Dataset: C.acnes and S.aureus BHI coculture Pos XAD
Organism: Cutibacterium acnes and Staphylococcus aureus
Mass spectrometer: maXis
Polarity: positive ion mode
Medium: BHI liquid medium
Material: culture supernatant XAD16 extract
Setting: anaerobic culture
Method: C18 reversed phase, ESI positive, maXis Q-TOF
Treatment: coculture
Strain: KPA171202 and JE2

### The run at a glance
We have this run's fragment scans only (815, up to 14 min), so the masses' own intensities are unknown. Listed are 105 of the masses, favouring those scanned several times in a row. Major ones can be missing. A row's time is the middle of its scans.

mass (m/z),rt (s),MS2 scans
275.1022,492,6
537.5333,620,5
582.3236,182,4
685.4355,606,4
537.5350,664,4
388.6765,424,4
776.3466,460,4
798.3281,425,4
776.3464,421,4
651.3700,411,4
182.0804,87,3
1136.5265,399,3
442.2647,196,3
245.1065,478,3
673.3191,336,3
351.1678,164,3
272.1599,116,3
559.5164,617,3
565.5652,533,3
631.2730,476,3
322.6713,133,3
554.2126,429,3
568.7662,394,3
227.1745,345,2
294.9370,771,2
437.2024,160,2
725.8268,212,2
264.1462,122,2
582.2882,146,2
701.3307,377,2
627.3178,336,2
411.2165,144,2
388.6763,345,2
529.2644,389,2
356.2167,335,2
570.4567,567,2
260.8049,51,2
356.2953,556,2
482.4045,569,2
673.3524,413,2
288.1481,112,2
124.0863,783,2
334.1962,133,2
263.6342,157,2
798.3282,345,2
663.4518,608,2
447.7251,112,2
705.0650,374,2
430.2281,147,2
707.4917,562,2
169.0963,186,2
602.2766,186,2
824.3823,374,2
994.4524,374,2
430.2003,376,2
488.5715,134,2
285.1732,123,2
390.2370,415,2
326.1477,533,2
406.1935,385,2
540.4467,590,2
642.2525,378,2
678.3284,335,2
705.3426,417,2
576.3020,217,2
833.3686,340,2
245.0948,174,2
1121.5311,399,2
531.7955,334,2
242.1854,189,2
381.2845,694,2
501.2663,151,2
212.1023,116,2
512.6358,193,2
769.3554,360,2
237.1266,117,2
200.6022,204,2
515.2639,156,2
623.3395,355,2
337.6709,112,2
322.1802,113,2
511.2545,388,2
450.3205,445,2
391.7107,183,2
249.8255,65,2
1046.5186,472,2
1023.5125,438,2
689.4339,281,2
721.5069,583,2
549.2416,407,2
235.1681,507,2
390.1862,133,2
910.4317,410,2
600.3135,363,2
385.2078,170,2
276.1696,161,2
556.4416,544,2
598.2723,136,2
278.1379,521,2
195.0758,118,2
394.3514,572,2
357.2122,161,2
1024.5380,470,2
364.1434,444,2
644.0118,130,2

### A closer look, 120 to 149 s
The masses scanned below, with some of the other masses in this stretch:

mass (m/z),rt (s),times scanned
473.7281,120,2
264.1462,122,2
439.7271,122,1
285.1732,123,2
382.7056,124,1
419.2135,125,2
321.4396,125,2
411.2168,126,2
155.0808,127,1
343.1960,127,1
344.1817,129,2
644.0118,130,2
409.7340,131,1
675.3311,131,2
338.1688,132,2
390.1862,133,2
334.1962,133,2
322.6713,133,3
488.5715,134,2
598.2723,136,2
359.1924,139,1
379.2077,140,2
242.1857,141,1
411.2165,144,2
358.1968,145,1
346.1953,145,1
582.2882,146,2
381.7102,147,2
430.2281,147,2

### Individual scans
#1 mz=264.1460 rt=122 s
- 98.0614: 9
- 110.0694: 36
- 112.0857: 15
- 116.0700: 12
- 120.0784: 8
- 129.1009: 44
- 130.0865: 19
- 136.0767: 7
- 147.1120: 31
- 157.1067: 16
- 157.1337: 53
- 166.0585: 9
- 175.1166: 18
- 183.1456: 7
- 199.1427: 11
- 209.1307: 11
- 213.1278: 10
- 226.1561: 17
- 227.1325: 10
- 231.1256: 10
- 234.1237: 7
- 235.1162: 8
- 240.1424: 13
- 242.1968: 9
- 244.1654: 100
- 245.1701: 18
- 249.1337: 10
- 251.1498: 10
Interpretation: By mass alone: 157.1337 C8H17N2O+, 147.1120 C6H15N2O2+, 130.0865 C6H12NO2+, 116.0700 C5H10NO2+. No formula scored well. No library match.

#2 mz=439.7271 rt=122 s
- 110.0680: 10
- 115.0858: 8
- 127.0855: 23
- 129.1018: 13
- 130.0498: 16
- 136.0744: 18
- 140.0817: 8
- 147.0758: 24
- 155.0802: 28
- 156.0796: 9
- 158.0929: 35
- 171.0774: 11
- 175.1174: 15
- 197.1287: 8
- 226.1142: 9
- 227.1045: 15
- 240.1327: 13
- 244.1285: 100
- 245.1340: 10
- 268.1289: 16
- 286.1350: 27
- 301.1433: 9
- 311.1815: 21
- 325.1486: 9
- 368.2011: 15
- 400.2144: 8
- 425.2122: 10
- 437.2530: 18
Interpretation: By mass alone: 156.0796 C11H10N+, 147.0758 C5H11N2O3+, 130.0498 C5H8NO3+, 115.0858 C5H11N2O+. No formula scored well. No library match.

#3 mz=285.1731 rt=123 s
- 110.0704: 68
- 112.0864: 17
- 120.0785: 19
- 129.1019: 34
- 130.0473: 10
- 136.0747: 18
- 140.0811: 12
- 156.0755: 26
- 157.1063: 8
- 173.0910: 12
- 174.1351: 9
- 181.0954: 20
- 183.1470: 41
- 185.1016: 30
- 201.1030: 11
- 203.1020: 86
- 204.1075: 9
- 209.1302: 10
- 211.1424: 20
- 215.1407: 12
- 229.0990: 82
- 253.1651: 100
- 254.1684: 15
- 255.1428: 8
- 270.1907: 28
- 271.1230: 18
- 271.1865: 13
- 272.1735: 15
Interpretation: By mass alone: 140.0811 C6H10N3O+, 112.0864 C5H10N3+, 110.0704 C5H8N3+. Possible markers: 110.0704 (histidine immonium). No formula scored well. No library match.

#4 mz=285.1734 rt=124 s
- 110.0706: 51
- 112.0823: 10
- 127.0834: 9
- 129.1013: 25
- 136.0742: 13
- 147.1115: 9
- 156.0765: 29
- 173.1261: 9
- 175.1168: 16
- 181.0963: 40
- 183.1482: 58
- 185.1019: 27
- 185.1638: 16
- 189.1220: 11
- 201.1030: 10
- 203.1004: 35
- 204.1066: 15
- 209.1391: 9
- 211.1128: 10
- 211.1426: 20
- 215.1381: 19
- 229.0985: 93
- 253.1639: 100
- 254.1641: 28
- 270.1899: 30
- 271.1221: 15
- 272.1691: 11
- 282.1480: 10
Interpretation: By mass alone: 110.0706 C5H8N3+. Possible markers: 110.0706 (histidine immonium). No formula scored well. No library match.

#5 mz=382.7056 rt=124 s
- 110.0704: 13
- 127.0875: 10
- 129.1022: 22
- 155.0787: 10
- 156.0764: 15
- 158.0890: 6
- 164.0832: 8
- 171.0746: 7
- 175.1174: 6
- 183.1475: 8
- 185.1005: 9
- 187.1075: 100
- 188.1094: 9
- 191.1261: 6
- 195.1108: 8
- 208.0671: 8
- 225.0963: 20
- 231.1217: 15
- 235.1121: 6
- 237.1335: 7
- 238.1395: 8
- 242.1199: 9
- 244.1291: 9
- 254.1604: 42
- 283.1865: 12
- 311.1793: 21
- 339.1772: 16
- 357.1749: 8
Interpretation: By mass alone: 129.1022 C6H13N2O+, 110.0704 C5H8N3+. No formula scored well. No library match.

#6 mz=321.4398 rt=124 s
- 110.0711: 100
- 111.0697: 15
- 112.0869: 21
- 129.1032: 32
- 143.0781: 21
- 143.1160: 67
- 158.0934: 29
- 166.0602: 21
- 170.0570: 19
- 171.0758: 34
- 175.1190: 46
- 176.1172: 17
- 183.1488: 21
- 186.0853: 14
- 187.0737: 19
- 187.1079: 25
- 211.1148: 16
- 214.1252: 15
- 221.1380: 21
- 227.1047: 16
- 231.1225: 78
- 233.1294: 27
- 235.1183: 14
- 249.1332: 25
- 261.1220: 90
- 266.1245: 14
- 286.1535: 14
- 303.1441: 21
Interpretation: No formula scored well. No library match.

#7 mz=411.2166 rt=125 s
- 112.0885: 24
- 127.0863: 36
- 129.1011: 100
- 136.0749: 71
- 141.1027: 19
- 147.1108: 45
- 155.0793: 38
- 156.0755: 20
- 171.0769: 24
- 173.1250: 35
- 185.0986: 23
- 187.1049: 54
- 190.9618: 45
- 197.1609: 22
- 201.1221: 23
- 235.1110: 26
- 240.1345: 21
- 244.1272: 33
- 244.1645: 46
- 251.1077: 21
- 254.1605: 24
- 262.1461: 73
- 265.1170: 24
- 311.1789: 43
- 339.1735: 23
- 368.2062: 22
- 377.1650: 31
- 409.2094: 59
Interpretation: By mass alone: 156.0755 C6H10N3O2+, 141.1027 C7H13N2O+. No formula scored well. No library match.

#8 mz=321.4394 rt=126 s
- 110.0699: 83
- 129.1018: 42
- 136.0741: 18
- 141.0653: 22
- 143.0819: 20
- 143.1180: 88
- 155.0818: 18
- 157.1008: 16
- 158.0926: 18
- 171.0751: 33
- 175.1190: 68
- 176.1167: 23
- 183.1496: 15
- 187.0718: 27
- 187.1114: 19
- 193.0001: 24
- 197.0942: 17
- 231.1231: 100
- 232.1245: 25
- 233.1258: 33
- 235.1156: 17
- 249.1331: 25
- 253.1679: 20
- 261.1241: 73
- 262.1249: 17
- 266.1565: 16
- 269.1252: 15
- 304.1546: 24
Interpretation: No formula scored well. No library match.

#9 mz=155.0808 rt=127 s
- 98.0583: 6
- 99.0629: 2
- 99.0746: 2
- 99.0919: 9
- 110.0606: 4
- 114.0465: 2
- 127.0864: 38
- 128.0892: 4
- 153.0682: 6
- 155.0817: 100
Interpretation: [M+H]+ of C7H10N2O2; a weak lead is Cyclo-prolylglycine, O=C1NCC(=O)N2CCCC12 or something close to it. Likely class: Carboxylic acids and derivatives. This scan alone may not settle the call.
Peak formulas, by exact mass:
- 155.0817 = precursor
- 127.0864 = C6H11N2O+ loss of CO
- 110.0606 = C6H8NO+ loss of CH3NO
- 99.0919 = C5H11N2+ loss of C2O2

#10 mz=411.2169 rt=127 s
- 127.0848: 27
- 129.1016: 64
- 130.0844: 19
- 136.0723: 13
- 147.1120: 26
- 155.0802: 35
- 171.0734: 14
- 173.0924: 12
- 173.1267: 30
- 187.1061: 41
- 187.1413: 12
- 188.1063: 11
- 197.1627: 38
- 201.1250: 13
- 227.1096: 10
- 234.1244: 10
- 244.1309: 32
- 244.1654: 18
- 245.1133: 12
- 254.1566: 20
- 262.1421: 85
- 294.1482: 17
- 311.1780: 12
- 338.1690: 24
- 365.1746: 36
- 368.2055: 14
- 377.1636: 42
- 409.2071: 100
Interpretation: Precursor loses C2H6O to 365.1746. By mass alone: 147.1120 C6H15N2O2+. No formula scored well. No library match.

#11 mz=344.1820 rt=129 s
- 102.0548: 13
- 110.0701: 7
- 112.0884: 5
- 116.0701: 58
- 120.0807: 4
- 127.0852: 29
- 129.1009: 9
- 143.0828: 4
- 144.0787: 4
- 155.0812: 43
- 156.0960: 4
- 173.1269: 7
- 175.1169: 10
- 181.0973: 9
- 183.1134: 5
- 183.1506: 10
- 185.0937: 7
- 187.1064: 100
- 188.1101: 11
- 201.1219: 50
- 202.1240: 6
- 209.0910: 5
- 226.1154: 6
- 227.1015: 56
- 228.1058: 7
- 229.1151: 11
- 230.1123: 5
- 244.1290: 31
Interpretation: Best ion formula, uncertain: C15H26N3O6+.
Peak formulas, by exact mass:
- 244.1290 = C10H18N3O4+
- 230.1123 = C9H16N3O4+
- 227.1015 = C10H15N2O4+
- 209.0910 = C10H13N2O3+
- 201.1219 = C9H17N2O3+
- 187.1064 = C8H15N2O3+
- 183.1134 = C9H15N2O2+
- 181.0973 = C9H13N2O2+
- 173.1269 = C8H17N2O2+
- 155.0812 = C7H11N2O2+
- 129.1009 = C6H13N2O+
- 120.0807 = C8H10N+
- 116.0701 = C5H10NO2+
- 110.0701 = C5H8N3+
- 102.0548 = C4H8NO2+

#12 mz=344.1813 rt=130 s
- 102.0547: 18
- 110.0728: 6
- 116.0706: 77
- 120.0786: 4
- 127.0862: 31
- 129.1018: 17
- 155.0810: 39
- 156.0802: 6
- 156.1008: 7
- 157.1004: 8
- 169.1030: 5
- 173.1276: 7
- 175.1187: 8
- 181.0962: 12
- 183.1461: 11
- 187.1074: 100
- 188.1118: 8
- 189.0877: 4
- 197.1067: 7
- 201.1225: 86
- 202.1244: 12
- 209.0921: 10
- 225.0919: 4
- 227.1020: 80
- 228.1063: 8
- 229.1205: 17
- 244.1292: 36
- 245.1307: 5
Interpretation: Best ion formula, uncertain: C15H26N3O6+.
Peak formulas, by exact mass:
- 244.1292 = C10H18N3O4+
- 229.1205 = C13H15N3O+•
- 227.1020 = C10H15N2O4+
- 209.0921 = C10H13N2O3+
- 201.1225 = C9H17N2O3+
- 197.1067 = C13H13N2+
- 187.1074 = C8H15N2O3+
- 181.0962 = C9H13N2O2+
- 173.1276 = C8H17N2O2+
- 157.1004 = C12H13+
- 156.1008 = C8H14NO2+
- 156.0802 = C11H10N+
- 155.0810 = C7H11N2O2+
- 129.1018 = C6H13N2O+
- 127.0862 = C6H11N2O+
- 116.0706 = C5H10NO2+
- 102.0547 = C4H8NO2+

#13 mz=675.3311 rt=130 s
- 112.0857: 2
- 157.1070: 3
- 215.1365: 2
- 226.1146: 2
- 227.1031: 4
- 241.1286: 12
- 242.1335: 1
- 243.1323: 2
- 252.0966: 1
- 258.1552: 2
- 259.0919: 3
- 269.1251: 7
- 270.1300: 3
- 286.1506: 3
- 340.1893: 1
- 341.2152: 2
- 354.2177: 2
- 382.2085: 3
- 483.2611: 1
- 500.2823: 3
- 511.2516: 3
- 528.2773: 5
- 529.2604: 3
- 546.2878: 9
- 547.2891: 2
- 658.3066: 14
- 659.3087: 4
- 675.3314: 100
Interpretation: C27H47N8O12+; most likely C27H46N8O12 as [M+H]+. No structure assigned.
Peak formulas, by exact mass:
- 675.3314 = precursor
- 546.2878 = C22H40N7O9+
- 382.2085 = C17H28N5O5+
- 354.2177 = C21H28N3O2+
- 340.1893 = C21H26NO3+
- 258.1552 = C10H20N5O3+
- 252.0966 = C11H14N3O4+
- 226.1146 = C5H16N5O5+
- 112.0857 = C5H10N3+
Chance of each structure for C27H46N8O12 [M+H]+:
- CC(C)CC(NC(=O)C(CCC(=O)O)NC(=O)C(N)CCCN=C(N)N)C(=O)NC(CCC(=O)O)C(=O)NC(CCC(=O)O)C(=O)O: 0.16
- CCC(C)C(NC(=O)C(CCC(=O)O)NC(=O)C(N)CCCNC(=N)N)C(=O)NC(CCC(=O)O)C(=O)NC(CCC(=O)O)C(=O)O (in silico): 0.05
- something else: 0.79

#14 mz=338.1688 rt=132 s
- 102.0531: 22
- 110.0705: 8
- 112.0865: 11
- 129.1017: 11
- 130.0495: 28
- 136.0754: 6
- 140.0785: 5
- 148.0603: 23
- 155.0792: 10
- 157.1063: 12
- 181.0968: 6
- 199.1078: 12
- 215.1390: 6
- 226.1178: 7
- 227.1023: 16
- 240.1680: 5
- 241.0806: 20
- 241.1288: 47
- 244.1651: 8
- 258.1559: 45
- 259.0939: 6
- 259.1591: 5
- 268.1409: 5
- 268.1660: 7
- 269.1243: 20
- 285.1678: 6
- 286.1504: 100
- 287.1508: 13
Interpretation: By mass alone: 130.0495 C5H8NO3+, 110.0705 C5H8N3+. No formula scored well. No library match.

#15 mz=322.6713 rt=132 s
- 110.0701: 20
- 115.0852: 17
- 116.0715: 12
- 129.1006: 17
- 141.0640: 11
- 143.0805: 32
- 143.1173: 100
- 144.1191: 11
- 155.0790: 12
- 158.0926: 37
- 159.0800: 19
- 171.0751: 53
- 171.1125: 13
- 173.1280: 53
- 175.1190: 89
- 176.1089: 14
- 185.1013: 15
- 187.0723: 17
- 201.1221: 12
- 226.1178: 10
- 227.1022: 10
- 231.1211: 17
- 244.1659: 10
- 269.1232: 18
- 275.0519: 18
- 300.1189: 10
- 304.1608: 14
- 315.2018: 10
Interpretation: By mass alone: 110.0701 C5H8N3+. Possible markers: 110.0701 (histidine immonium). No formula scored well. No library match.

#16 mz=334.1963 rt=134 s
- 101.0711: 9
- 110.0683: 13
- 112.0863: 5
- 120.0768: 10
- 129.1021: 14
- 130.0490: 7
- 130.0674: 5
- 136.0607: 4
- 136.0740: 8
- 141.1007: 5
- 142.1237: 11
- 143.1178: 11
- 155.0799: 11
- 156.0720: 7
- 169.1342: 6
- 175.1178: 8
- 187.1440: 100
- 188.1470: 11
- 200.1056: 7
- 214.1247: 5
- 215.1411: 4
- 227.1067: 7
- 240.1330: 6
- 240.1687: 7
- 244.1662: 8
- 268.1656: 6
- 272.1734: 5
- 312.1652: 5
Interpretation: C14H28N3O6+; most likely C14H27N3O6 as [M+H]+. No structure assigned.
Peak formulas, by exact mass:
- 268.1656 = C13H22N3O3+
- 240.1687 = C12H22N3O2+ loss of C2H6O4
- 240.1330 = C11H18N3O3+
- 200.1056 = C13H14NO+
- 187.1440 = C9H19N2O2+
- 143.1178 = C7H15N2O+
- 136.0607 = C4H10NO4+
- 130.0490 = C5H8NO3+
- 129.1021 = C6H13N2O+
- 120.0768 = C3H10N3O2+
- 112.0863 = C5H10N3+
- 101.0711 = C4H9N2O+

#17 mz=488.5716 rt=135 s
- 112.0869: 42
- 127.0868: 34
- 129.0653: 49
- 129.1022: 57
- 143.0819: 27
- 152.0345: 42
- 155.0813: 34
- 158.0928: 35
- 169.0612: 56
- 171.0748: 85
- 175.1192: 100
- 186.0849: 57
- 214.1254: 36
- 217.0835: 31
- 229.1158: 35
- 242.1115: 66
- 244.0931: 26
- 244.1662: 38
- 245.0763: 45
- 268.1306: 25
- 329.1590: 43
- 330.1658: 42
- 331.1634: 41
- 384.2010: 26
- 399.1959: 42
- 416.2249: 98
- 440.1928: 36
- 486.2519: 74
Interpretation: By mass alone: 129.1022 C6H13N2O+, 129.0653 C5H9N2O2+, 127.0868 C6H11N2O+. No formula scored well. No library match.

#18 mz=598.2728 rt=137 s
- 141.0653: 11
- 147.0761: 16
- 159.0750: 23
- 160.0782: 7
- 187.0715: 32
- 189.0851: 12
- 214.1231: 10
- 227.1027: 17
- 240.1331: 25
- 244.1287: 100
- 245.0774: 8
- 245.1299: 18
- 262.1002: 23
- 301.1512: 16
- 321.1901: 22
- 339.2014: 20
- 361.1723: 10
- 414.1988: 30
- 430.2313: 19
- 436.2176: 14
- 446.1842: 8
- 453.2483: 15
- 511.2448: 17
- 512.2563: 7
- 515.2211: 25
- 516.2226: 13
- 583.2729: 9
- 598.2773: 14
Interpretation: Precursor loses C6H10O5 to 436.2176. By mass alone: 147.0761 C5H11N2O3+, 141.0653 C6H9N2O2+. No formula scored well. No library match.

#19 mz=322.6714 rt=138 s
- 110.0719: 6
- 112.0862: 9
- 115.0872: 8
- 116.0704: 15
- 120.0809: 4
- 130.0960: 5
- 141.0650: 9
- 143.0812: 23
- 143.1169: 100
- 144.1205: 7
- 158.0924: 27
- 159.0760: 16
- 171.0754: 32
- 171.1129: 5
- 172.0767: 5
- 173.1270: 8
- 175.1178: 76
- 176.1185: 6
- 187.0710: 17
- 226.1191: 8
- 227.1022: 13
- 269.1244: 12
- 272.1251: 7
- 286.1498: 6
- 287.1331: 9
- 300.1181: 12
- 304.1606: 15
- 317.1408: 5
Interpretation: By mass alone: 116.0704 C5H10NO2+, 115.0872 C5H11N2O+, 112.0862 C5H10N3+. No formula scored well. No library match.

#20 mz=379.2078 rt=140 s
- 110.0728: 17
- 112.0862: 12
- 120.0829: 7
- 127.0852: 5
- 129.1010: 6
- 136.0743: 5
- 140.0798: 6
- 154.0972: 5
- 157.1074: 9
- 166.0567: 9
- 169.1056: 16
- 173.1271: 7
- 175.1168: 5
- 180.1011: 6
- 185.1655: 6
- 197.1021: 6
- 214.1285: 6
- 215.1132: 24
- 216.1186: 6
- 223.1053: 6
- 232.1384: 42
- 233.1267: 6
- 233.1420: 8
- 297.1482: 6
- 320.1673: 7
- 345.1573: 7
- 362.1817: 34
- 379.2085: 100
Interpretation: [M+H]+ of C17H26N6O4; a weak lead is Arg-Gly-Phe, NC(N)=NCCCC(N)C(=O)NCC(=O)NC(Cc1ccccc1)C(=O)O or something close to it.
Peak formulas, by exact mass:
- 379.2085 = precursor
- 362.1817 = C17H24N5O4+ loss of NH3
- 232.1384 = C8H18N5O3+
- 223.1053 = C9H13N5O2+•
- 215.1132 = C8H15N4O3+
- 214.1285 = C8H16N5O2+
- 197.1021 = C8H13N4O2+
- 185.1655 = C10H21N2O+
- 180.1011 = C10H14NO2+
- 173.1271 = C8H17N2O2+
- 157.1074 = C6H13N4O+
- 154.0972 = C7H12N3O+
- 129.1010 = C6H13N2O+
- 112.0862 = C5H10N3+

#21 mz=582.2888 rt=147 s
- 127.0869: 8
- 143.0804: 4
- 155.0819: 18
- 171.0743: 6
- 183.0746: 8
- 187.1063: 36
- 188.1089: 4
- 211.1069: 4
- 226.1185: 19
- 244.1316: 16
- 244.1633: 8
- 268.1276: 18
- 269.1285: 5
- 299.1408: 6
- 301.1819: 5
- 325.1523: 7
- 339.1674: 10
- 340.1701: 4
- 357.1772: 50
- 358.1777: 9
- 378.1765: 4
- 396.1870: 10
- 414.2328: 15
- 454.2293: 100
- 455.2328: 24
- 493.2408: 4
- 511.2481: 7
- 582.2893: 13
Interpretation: C25H40N7O9+; most likely C25H39N7O9 as [M+H]+. No structure assigned.
Peak formulas, by exact mass:
- 582.2893 = precursor
- 511.2481 = C22H35N6O8+ loss of C3H5NO
- 493.2408 = C22H33N6O7+ loss of C3H7NO2
- 454.2293 = C20H32N5O7+
- 414.2328 = C18H32N5O6+
- 396.1870 = C17H26N5O6+
- 301.1819 = C8H25N6O6+
- 268.1276 = C12H18N3O4+
- 244.1316 = C15H18NO2+
- 226.1185 = C10H16N3O3+
- 211.1069 = C10H15N2O3+
- 187.1063 = C8H15N2O3+
- 155.0819 = C7H11N2O2+
- 143.0804 = C6H11N2O2+
- 127.0869 = C6H11N2O+
Chance of each structure for C25H39N7O9 [M+H]+:
- CC(N)C(=O)NCC(=O)N1CCCC1C(=O)N1CC(O)CC1C(=O)NCC(=O)N1CCCC1C(=O)NC(C)C(=O)O (in silico): 0.16
- something else: 0.84

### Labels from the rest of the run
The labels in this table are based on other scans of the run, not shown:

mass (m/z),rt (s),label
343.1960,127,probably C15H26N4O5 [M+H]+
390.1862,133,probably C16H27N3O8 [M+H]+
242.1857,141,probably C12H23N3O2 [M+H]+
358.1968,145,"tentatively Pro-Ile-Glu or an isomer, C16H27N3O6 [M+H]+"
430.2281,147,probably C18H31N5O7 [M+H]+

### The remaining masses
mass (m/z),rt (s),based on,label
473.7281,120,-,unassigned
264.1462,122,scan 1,unassigned
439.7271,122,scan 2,unassigned
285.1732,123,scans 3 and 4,unassigned
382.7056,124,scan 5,unassigned
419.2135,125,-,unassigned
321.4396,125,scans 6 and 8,unassigned
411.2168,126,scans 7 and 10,unassigned
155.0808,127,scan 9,"tentatively Cyclo-prolylglycine or an isomer, C7H10N2O2 [M+H]+"
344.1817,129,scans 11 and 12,tentatively C15H26N3O6+
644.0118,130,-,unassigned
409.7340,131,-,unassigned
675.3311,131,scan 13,probably C27H46N8O12 [M+H]+
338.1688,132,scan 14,unassigned
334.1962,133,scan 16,probably C14H27N3O6 [M+H]+
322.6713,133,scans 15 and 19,unassigned
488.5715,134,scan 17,unassigned
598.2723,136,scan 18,unassigned
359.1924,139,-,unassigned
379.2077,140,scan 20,"tentatively Arg-Gly-Phe or an isomer, C17H26N6O4 [M+H]+"
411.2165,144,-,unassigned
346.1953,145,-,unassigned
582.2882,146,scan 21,probably C25H39N7O9 [M+H]+
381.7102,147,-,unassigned